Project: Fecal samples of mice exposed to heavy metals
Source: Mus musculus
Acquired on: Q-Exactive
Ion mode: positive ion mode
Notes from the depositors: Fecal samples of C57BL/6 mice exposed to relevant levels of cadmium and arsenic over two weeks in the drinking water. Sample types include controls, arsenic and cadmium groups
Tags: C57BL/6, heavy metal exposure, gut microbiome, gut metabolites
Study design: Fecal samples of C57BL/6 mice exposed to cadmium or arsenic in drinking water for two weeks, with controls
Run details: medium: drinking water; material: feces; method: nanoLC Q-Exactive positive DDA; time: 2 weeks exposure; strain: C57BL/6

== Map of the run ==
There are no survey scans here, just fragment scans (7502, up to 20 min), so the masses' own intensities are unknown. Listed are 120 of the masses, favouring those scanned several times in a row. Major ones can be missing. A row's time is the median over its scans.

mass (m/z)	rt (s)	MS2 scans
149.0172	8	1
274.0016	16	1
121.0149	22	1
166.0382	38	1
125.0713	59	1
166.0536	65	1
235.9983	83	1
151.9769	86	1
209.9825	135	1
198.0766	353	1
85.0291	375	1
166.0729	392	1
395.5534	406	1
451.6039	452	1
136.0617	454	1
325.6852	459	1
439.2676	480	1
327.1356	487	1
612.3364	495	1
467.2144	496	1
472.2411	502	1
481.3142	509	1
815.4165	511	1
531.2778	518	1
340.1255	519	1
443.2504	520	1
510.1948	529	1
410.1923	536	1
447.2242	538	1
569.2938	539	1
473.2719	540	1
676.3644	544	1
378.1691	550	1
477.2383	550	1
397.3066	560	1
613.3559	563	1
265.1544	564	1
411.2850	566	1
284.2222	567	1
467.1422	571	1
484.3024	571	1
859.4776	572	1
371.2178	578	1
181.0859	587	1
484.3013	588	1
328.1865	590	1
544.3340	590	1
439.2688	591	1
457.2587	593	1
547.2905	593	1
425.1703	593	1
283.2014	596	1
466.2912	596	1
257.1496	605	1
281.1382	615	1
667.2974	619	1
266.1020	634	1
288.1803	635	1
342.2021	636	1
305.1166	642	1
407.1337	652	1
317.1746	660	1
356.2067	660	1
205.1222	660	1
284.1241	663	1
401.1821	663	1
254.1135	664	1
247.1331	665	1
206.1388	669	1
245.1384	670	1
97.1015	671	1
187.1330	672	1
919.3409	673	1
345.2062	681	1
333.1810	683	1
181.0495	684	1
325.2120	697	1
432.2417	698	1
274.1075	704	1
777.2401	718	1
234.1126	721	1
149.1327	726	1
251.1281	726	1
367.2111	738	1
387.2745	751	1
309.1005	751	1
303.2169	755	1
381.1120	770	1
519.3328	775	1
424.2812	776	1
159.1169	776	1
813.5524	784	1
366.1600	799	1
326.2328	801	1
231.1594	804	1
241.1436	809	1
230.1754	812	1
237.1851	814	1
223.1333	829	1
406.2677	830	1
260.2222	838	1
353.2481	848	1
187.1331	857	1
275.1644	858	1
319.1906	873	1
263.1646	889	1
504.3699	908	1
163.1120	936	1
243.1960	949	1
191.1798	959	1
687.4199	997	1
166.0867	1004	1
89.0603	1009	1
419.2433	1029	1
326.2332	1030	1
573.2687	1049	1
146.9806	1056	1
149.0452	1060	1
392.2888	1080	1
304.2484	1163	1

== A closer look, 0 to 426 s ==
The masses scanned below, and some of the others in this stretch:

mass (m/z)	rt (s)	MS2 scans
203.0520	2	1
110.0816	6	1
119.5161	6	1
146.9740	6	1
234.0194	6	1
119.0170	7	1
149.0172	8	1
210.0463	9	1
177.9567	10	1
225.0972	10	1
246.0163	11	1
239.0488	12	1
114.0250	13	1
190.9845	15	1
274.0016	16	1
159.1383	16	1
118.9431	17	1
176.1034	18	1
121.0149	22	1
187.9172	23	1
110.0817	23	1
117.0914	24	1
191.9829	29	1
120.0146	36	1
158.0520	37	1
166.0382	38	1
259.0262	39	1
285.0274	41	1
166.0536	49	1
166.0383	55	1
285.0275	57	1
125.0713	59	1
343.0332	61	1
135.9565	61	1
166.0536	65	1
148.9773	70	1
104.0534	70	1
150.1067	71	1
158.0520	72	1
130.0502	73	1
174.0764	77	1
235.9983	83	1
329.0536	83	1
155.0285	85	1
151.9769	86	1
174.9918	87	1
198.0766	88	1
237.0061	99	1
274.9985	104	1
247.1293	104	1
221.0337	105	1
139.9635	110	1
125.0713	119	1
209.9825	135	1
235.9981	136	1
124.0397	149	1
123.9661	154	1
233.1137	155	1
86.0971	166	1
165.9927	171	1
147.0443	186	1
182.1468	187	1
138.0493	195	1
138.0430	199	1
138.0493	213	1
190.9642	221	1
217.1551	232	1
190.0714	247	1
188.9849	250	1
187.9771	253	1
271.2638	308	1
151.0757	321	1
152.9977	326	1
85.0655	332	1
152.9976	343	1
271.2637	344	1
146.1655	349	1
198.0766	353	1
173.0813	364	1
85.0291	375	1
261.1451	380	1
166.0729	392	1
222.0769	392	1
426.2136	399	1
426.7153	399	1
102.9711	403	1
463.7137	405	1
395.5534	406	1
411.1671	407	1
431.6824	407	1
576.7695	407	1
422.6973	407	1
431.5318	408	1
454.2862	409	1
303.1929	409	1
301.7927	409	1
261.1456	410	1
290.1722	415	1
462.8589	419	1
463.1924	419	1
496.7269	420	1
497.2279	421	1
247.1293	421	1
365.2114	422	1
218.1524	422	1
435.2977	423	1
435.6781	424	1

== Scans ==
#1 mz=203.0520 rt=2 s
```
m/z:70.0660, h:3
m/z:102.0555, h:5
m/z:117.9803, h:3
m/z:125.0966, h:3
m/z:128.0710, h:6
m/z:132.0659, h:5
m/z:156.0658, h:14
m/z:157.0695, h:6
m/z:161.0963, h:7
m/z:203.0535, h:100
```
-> Formula: undetermined. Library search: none.

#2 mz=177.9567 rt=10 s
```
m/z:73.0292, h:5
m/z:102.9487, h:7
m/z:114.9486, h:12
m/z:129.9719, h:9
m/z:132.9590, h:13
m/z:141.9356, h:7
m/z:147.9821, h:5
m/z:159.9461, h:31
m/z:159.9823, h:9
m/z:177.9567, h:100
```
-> Likely inorganic or metal-containing ion. (p = 0.80)

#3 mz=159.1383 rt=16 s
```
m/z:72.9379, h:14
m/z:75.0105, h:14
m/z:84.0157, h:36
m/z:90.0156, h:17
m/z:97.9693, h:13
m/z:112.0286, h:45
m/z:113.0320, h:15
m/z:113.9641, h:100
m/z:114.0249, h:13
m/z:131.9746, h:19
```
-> Ion C9H19O2+, likely [M+H]+ of C9H18O2; structure open. Some main peaks are unassigned, so the spectrum may be mixed.

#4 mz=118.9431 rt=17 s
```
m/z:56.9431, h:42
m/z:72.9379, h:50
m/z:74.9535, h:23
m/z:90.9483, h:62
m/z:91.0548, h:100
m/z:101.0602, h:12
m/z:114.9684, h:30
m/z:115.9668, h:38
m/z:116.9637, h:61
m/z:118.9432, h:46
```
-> Likely iron adduct ion: FeC2H2NNa+. (p = 0.97)

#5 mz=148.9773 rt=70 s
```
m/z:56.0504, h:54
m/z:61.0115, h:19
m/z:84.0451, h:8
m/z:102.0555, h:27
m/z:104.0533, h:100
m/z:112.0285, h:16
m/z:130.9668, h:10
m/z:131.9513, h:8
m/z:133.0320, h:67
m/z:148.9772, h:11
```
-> Likely iron adduct ion: FeC2H7NO3+. A better scan would help confirm this. (p = 0.95)

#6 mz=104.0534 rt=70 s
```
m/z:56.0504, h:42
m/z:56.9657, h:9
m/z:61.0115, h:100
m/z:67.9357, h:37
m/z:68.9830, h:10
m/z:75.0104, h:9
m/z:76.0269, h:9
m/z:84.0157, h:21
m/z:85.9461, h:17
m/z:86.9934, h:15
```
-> Tentative composition C4H10NS+. May be an in-source fragment. (p = 0.80).
Annotated peaks: 56.0504 = C3H6N+ (CH4S lost); 61.0115 = C2H5S+ (C2H5N lost)

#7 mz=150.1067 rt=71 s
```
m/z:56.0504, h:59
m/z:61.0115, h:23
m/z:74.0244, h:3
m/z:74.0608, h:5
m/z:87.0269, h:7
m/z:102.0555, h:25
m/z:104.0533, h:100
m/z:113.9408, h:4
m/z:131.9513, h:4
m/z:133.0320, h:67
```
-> Formula: undetermined. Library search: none.

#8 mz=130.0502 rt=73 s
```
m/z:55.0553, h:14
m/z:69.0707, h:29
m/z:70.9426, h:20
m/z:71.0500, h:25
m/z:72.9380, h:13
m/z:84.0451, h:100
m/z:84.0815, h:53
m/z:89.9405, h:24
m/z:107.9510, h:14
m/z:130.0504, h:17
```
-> The ion is C5H8NO3+. Some main peaks are unassigned, so the spectrum may be mixed.

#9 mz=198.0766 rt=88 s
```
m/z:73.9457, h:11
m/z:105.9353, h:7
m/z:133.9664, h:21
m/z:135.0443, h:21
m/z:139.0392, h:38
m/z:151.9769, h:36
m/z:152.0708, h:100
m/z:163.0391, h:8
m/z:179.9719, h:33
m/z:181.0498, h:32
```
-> Ion C9H12NO4+, likely [M+H]+ of C9H11NO4; structure open. (p = 0.97).
Annotated peaks: 135.0443 = C8H7O2+ (CH5NO2 lost); 139.0392 = C7H7O3+ (C2H5NO lost); 152.0708 = C8H10NO2+ (CH2O2 lost); 163.0391 = C9H7O3+ (H2O + NH3 lost); 181.0498 = C9H9O4+ (NH3 lost)

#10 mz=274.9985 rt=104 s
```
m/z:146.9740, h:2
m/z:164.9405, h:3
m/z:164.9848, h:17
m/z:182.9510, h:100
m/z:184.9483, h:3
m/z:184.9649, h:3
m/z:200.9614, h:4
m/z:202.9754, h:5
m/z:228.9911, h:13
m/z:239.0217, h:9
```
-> Likely inorganic or metal-containing ion. (p = 0.80)

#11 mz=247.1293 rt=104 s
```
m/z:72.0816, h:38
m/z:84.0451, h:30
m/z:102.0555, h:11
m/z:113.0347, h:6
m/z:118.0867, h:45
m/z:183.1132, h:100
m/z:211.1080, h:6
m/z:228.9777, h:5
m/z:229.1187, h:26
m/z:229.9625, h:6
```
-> Tentatively H-glu-val-oh, CC(C)C(NC(=O)C(N)CCC(=O)O)C(=O)O or a related isomer (C10H18N2O5, [M+H]+). (p = 0.63). Class: Carboxylic acids and derivatives.
Annotated peaks: 72.0816 = C4H10N+; 84.0451 = C4H6NO+; 102.0555 = C4H8NO2+; 113.0347 = C4H5N2O2+; 118.0867 = C5H12NO2+; 183.1132 = C9H15N2O2+ (CH2O2 + H2O lost); 211.1080 = C10H15N2O3+ (2 H2O lost); 229.1187 = C10H17N2O4+ (H2O lost)

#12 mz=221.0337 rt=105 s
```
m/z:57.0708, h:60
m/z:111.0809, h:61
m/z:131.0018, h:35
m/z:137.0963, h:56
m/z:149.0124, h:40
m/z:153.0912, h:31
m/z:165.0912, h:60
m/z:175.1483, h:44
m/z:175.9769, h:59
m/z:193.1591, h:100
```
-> Mass differences fit C2H7N to 175.9769. Fragments with one fitting formula: 57.0708 C4H9+. Formula: undetermined. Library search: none.

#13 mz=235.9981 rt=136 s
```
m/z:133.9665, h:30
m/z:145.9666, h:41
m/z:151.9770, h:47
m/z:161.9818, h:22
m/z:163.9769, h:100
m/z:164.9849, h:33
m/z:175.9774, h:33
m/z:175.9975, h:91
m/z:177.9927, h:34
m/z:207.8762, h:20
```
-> Likely inorganic or metal-containing ion. (p = 0.80)

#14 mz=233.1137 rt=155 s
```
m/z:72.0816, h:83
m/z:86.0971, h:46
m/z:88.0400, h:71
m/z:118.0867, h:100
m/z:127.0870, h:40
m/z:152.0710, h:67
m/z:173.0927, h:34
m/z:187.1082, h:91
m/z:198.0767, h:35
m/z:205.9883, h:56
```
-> Ion C9H17N2O5+, likely [M+H]+ of C9H16N2O5; structure open. (p = 0.95). Class: Carboxylic acids and derivatives.
Annotated peaks: 72.0816 = C4H10N+; 86.0971 = C5H12N+; 88.0400 = C3H6NO2+; 118.0867 = C5H12NO2+; 127.0870 = C6H11N2O+; 152.0710 = C8H10NO2+; 173.0927 = C7H13N2O3+ (C2H4O2 lost); 187.1082 = C8H15N2O3+ (CH2O2 lost); 198.0767 = C9H12NO4+ (H2O + NH3 lost)
Possible structures for C9H16N2O5 [M+H]+ (probability): Aspartyl-Valine, CC(C)C(NC(=O)C(N)CC(=O)O)C(=O)O: 18%; something else: 82%

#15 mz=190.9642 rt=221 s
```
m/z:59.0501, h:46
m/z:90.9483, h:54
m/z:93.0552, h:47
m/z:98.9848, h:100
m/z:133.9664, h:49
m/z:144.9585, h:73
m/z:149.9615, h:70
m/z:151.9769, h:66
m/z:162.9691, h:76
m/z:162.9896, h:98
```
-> Likely inorganic or metal-containing ion. (p = 0.80)

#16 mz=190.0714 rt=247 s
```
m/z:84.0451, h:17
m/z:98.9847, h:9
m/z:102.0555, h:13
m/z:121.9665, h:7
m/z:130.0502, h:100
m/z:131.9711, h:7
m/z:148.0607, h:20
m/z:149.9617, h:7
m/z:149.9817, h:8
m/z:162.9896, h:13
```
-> Ion C7H12NO5+, likely [M+H]+ of C7H11NO5; structure open. (p = 0.99).
Annotated peaks: 84.0451 = C4H6NO+; 102.0555 = C4H8NO2+ (C3H4O3 lost); 130.0502 = C5H8NO3+ (C2H4O2 lost); 148.0607 = C5H10NO4+ (C2H2O lost)
Possible structures for C7H11NO5 [M+H]+ (probability): N-acetyl-dl-glutamic acid, CC(=O)NC(CCC(=O)O)C(=O)O: 34%; something else: 66%

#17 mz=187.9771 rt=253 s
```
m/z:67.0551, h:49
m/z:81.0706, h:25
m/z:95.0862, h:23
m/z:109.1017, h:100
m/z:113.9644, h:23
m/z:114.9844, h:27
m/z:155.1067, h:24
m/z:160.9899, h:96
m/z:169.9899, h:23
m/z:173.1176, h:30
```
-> Likely iron adduct ion: FeC5H8O4+. (p = 0.87)

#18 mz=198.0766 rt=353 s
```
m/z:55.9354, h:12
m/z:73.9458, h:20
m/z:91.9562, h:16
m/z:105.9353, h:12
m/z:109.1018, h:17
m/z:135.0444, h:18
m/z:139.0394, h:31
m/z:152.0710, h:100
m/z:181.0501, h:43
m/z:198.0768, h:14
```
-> Ion C9H12NO4+, likely [M+H]+ of C9H11NO4; structure open. (p = 0.94).
Annotated peaks: 135.0444 = C8H7O2+ (CH5NO2 lost); 139.0394 = C7H7O3+ (C2H5NO lost); 152.0710 = C8H10NO2+ (CH2O2 lost); 181.0501 = C9H9O4+ (NH3 lost); 198.0768 = precursor
Possible structures for C9H11NO4 [M+H]+ (probability): dopa, NC(Cc1ccc(O)c(O)c1)C(=O)O: 19%; something else: 81%

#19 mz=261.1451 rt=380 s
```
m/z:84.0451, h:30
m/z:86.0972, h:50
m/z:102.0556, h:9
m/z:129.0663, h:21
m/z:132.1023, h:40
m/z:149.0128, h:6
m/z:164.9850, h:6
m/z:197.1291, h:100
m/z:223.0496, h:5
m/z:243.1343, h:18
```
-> Ion C11H21N2O5+, likely [M+H]+ of C11H20N2O5; structure open. (p = 0.95). Class: Carboxylic acids and derivatives.
Annotated peaks: 84.0451 = C4H6NO+; 86.0972 = C5H12N+; 102.0556 = C4H8NO2+; 129.0663 = C5H9N2O2+; 132.1023 = C6H14NO2+; 197.1291 = C10H17N2O2+ (CH2O2 + H2O lost); 243.1343 = C11H19N2O4+ (H2O lost)
Possible structures for C11H20N2O5 [M+H]+ (probability): Glu-Leu, CC(C)CC(NC(=O)C(N)CCC(=O)O)C(=O)O: 50%; glutamylisoleucine, CCC(C)C(NC(=O)C(N)CCC(=O)O)C(=O)O: 4%; something else: 46%

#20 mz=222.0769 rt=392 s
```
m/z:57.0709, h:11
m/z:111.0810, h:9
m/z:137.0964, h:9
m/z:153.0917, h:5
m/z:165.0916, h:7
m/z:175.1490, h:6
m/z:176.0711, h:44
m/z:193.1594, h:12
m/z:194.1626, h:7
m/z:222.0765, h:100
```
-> Tentative composition C11H12NO4+.

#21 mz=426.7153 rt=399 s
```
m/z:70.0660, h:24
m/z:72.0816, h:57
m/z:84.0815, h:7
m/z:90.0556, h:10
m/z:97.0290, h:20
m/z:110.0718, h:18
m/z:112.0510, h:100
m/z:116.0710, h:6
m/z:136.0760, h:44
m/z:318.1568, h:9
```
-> Fragments with one fitting formula: 116.0710 C5H10NO2+, 112.0510 C4H6N3O+, 110.0718 C5H8N3+, 97.0290 C5H5O2+, 90.0556 C3H8NO2+, 84.0815 C5H10N+, 72.0816 C4H10N+, 70.0660 C4H8N+. Formula: undetermined. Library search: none.

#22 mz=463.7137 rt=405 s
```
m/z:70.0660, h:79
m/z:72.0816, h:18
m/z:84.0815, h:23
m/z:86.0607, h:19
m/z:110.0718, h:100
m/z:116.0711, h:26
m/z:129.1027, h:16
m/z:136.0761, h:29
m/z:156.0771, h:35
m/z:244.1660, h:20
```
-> Fragments with one fitting formula: 156.0771 C6H10N3O2+, 116.0711 C5H10NO2+, 110.0718 C5H8N3+, 86.0607 C4H8NO+, 84.0815 C5H10N+, 72.0816 C4H10N+, 70.0660 C4H8N+. Formula: undetermined. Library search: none.

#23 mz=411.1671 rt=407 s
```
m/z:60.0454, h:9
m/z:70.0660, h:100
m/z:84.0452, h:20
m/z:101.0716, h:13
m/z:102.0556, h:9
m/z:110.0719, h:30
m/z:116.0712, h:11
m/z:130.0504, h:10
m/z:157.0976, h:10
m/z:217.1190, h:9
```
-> Fragments with one fitting formula: 130.0504 C5H8NO3+, 116.0712 C5H10NO2+, 102.0556 C4H8NO2+, 101.0716 C4H9N2O+, 84.0452 C4H6NO+, 70.0660 C4H8N+, 60.0454 C2H6NO+. Candidate ion formulas, none certain: C21H23N4O5+, score 0.38. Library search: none.

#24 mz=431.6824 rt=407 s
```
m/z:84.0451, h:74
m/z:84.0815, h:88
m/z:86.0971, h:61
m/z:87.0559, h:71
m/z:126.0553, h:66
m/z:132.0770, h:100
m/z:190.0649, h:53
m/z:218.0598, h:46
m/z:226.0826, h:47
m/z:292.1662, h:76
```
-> Fragments with one fitting formula: 87.0559 C3H7N2O+, 86.0971 C5H12N+, 84.0815 C5H10N+, 84.0451 C4H6NO+. Formula: undetermined. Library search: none.

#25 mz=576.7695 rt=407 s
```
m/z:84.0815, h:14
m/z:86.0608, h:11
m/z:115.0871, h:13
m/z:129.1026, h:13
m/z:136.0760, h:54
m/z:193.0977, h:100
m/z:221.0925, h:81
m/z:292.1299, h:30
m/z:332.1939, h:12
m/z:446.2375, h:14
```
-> Fragments with one fitting formula: 115.0871 C5H11N2O+, 86.0608 C4H8NO+, 84.0815 C5H10N+. Formula: undetermined. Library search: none.

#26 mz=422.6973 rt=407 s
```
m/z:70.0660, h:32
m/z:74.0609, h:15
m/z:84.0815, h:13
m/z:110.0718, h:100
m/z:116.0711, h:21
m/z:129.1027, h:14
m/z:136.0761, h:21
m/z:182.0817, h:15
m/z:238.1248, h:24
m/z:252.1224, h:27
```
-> Fragments with one fitting formula: 116.0711 C5H10NO2+, 110.0718 C5H8N3+, 84.0815 C5H10N+, 74.0609 C3H8NO+, 70.0660 C4H8N+. Formula: undetermined. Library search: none.

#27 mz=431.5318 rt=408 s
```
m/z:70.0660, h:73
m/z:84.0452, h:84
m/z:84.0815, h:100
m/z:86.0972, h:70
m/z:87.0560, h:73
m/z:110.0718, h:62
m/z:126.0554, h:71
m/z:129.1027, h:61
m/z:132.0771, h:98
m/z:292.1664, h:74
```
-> Fragments with one fitting formula: 87.0560 C3H7N2O+, 86.0972 C5H12N+, 84.0815 C5H10N+, 84.0452 C4H6NO+, 70.0660 C4H8N+. Formula: undetermined. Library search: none.

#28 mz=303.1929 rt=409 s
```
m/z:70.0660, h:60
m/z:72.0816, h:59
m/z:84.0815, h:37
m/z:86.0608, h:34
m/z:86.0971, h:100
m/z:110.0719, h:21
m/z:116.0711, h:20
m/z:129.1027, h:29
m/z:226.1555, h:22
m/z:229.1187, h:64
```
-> Fragments with one fitting formula: 116.0711 C5H10NO2+, 86.0971 C5H12N+, 86.0608 C4H8NO+, 84.0815 C5H10N+, 72.0816 C4H10N+, 70.0660 C4H8N+. Formula: undetermined. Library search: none.

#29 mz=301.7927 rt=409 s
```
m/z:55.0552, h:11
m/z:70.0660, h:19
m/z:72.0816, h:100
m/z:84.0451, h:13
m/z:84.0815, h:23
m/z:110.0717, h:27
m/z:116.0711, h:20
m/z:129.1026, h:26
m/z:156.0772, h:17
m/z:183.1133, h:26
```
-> Fragments with one fitting formula: 84.0815 C5H10N+, 84.0451 C4H6NO+, 72.0816 C4H10N+, 70.0660 C4H8N+, 55.0552 C4H7+. Formula: undetermined. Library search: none.

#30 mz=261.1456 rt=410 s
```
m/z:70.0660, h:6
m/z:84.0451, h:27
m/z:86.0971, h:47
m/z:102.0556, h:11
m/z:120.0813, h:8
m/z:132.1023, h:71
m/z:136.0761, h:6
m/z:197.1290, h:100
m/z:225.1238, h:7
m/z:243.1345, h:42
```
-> Ion C11H21N2O5+, likely [M+H]+ of C11H20N2O5; structure open. (p = 0.96). Class: Carboxylic acids and derivatives.
Annotated peaks: 70.0660 = C4H8N+; 84.0451 = C4H6NO+; 86.0971 = C5H12N+; 102.0556 = C4H8NO2+; 120.0813 = C8H10N+; 132.1023 = C6H14NO2+; 136.0761 = C8H10NO+; 197.1290 = C10H17N2O2+ (CH2O2 + H2O lost); 225.1238 = C11H17N2O3+ (2 H2O lost); 243.1345 = C11H19N2O4+ (H2O lost)
Possible structures for C11H20N2O5 [M+H]+ (probability): Glu-Leu, CC(C)CC(NC(=O)C(N)CCC(=O)O)C(=O)O: 50%; glutamylisoleucine, CCC(C)C(NC(=O)C(N)CCC(=O)O)C(=O)O: 4%; something else: 46%

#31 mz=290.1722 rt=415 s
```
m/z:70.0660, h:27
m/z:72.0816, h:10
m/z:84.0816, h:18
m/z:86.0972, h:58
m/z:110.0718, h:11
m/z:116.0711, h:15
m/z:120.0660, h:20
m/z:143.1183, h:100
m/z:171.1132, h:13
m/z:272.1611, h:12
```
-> Tentative composition C12H24N3O5+. A better scan would help confirm this. (p = 0.68).
Annotated peaks: 70.0660 = C4H8N+; 72.0816 = C4H10N+; 84.0816 = C5H10N+; 86.0972 = C5H12N+; 110.0718 = C5H8N3+; 116.0711 = C5H10NO2+; 120.0660 = C4H10NO3+; 143.1183 = C7H15N2O+; 171.1132 = C8H15N2O2+; 272.1611 = C12H22N3O4+ (H2O lost)

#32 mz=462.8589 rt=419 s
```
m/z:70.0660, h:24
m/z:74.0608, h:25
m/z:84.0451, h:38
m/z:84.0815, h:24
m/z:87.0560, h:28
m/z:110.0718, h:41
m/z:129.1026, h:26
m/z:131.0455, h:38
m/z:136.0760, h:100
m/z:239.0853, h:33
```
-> Fragments with one fitting formula: 110.0718 C5H8N3+, 87.0560 C3H7N2O+, 84.0815 C5H10N+, 84.0451 C4H6NO+, 74.0608 C3H8NO+, 70.0660 C4H8N+. Formula: undetermined. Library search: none.

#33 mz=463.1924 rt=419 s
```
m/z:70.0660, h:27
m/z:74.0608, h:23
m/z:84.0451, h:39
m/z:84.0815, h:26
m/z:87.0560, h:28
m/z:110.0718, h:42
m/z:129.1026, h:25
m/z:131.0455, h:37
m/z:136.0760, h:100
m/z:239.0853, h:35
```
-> Fragments with one fitting formula: 110.0718 C5H8N3+, 87.0560 C3H7N2O+, 84.0815 C5H10N+, 84.0451 C4H6NO+, 74.0608 C3H8NO+, 70.0660 C4H8N+. Formula: undetermined. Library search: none.

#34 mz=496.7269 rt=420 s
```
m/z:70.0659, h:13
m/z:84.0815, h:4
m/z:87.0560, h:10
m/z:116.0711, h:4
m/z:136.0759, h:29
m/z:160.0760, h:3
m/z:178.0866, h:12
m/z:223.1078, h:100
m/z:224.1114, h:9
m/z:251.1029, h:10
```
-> Fragments with one fitting formula: 87.0560 C3H7N2O+, 70.0659 C4H8N+. Formula: undetermined. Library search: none.

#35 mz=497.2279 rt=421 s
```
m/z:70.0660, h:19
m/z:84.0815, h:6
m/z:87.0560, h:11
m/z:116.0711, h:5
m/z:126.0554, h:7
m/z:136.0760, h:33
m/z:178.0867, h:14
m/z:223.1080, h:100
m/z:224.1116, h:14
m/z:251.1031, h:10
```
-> Fragments with one fitting formula: 87.0560 C3H7N2O+, 84.0815 C5H10N+, 70.0660 C4H8N+. Formula: undetermined. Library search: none.

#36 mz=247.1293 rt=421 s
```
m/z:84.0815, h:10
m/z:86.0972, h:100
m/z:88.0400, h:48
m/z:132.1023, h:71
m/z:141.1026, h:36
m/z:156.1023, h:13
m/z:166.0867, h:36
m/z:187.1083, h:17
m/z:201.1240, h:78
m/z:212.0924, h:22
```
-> Level 2: aspartylleucine | C10H18N2O5 | [M+H]+ | CC(C)CC(NC(=O)C(N)CC(=O)O)C(=O)O Regioisomers cannot be ruled out by MS2. Compound class: Organic acids and derivatives / Carboxylic acids and derivatives.
Annotated peaks: 84.0815 = C5H10N+; 86.0972 = C5H12N+; 88.0400 = C3H6NO2+; 132.1023 = C6H14NO2+; 141.1026 = C7H13N2O+; 156.1023 = C8H14NO2+ (C2H5NO3 lost); 166.0867 = C9H12NO2+; 187.1083 = C8H15N2O3+ (C2H4O2 lost); 201.1240 = C9H17N2O3+ (CH2O2 lost); 212.0924 = C10H14NO4+ (H2O + NH3 lost)

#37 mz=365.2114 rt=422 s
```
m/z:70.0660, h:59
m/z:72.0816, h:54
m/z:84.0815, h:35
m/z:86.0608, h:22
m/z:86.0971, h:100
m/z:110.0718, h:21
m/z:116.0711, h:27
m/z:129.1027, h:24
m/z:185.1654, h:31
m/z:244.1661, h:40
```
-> Fragments with one fitting formula: 116.0711 C5H10NO2+, 86.0971 C5H12N+, 86.0608 C4H8NO+, 84.0815 C5H10N+, 72.0816 C4H10N+, 70.0660 C4H8N+. Formula: undetermined. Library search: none.

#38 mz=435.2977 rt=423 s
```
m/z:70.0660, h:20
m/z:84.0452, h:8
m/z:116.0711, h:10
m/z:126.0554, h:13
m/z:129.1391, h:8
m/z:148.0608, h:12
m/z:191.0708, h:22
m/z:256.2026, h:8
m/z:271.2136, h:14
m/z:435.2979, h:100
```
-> C23H39N4O4+ fits the precursor's mass; [M+H]+ of C23H38N4O4. Structure not assigned.
Annotated peaks: 70.0660 = C4H8N+; 84.0452 = C4H6NO+; 116.0711 = C5H10NO2+; 126.0554 = C6H8NO2+; 129.1391 = C7H17N2+; 148.0608 = C5H10NO4+; 191.0708 = C11H11O3+; 256.2026 = C13H26N3O2+; 271.2136 = C13H27N4O2+; 435.2979 = precursor

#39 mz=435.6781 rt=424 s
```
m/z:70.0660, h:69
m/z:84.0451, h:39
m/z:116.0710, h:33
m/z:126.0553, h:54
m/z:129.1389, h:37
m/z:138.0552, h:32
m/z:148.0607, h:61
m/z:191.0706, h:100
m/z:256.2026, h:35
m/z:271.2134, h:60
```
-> Fragments with one fitting formula: 129.1389 C7H17N2+, 116.0710 C5H10NO2+, 84.0451 C4H6NO+, 70.0660 C4H8N+. Formula: undetermined. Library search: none.

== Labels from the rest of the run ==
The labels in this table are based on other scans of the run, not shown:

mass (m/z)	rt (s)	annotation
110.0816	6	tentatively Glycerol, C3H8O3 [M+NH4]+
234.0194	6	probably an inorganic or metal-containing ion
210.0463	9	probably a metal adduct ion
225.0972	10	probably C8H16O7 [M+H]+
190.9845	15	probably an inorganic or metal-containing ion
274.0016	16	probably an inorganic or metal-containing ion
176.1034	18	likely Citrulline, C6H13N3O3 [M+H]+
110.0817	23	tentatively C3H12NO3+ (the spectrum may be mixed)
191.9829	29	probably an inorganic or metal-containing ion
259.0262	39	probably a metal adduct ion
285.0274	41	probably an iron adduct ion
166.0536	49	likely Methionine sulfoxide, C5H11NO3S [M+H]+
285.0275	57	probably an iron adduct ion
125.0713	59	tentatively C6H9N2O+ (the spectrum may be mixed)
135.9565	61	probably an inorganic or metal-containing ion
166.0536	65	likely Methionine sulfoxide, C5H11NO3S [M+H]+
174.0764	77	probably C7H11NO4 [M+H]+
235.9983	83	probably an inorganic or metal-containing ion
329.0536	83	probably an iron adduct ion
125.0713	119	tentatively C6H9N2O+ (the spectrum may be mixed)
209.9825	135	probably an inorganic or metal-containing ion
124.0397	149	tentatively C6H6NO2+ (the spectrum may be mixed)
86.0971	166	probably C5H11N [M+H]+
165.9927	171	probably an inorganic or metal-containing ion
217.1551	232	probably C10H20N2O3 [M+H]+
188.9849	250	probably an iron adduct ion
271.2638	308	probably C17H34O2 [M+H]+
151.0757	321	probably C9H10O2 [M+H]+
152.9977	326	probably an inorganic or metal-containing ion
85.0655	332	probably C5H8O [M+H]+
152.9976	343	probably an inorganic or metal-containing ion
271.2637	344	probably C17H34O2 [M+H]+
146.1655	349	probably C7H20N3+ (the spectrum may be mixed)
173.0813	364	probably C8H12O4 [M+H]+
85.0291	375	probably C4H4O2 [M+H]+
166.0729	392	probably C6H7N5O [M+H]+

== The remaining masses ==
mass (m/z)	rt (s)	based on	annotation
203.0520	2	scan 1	unlabelled
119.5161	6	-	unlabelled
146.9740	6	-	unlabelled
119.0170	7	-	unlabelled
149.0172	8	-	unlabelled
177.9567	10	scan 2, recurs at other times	probably an inorganic or metal-containing ion (perhaps background, or a peak's tail)
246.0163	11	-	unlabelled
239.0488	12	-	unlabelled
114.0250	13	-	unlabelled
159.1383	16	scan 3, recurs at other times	probably C9H18O2 [M+H]+ (the spectrum may be mixed) (perhaps background, or a peak's tail)
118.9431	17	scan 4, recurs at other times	probably an iron adduct ion (perhaps background, or a peak's tail)
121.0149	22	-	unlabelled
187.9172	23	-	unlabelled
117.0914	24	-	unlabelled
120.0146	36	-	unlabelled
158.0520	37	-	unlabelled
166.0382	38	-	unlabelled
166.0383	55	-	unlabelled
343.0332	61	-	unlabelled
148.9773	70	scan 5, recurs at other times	probably an iron adduct ion (perhaps background, or a peak's tail)
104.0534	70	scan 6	tentatively C4H10NS+
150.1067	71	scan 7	unlabelled
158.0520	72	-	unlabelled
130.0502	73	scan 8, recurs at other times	probably C5H8NO3+ (the spectrum may be mixed) (perhaps background, or a peak's tail)
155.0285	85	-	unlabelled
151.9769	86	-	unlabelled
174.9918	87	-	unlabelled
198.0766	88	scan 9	probably C9H11NO4 [M+H]+
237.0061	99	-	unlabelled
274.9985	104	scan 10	probably an inorganic or metal-containing ion
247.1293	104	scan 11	tentatively H-glu-val-oh or an isomer, C10H18N2O5 [M+H]+
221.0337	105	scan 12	unlabelled
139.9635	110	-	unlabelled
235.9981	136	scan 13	probably an inorganic or metal-containing ion
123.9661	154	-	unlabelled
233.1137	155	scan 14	probably C9H16N2O5 [M+H]+
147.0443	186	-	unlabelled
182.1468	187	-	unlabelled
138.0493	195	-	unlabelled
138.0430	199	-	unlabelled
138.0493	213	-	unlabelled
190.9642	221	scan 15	probably an inorganic or metal-containing ion
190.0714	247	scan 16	probably C7H11NO5 [M+H]+
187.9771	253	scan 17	probably an iron adduct ion
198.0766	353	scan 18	probably C9H11NO4 [M+H]+
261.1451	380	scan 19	probably C11H20N2O5 [M+H]+
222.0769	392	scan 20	tentatively C11H12NO4+
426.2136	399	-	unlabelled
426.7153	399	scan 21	unlabelled
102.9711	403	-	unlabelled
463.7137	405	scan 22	unlabelled
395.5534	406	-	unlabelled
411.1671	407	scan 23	unlabelled
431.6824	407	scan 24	unlabelled
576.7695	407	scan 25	unlabelled
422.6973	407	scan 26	unlabelled
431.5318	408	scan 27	unlabelled
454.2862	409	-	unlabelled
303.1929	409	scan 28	unlabelled
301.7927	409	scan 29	unlabelled
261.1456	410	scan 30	probably C11H20N2O5 [M+H]+
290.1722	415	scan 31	tentatively C12H24N3O5+
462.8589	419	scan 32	unlabelled
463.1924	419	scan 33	unlabelled
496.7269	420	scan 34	unlabelled
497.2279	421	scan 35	unlabelled
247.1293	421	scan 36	putatively aspartylleucine or an isomer, C10H18N2O5 [M+H]+
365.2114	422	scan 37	unlabelled
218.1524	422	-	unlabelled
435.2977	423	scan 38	probably C23H38N4O4 [M+H]+
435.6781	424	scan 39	unlabelled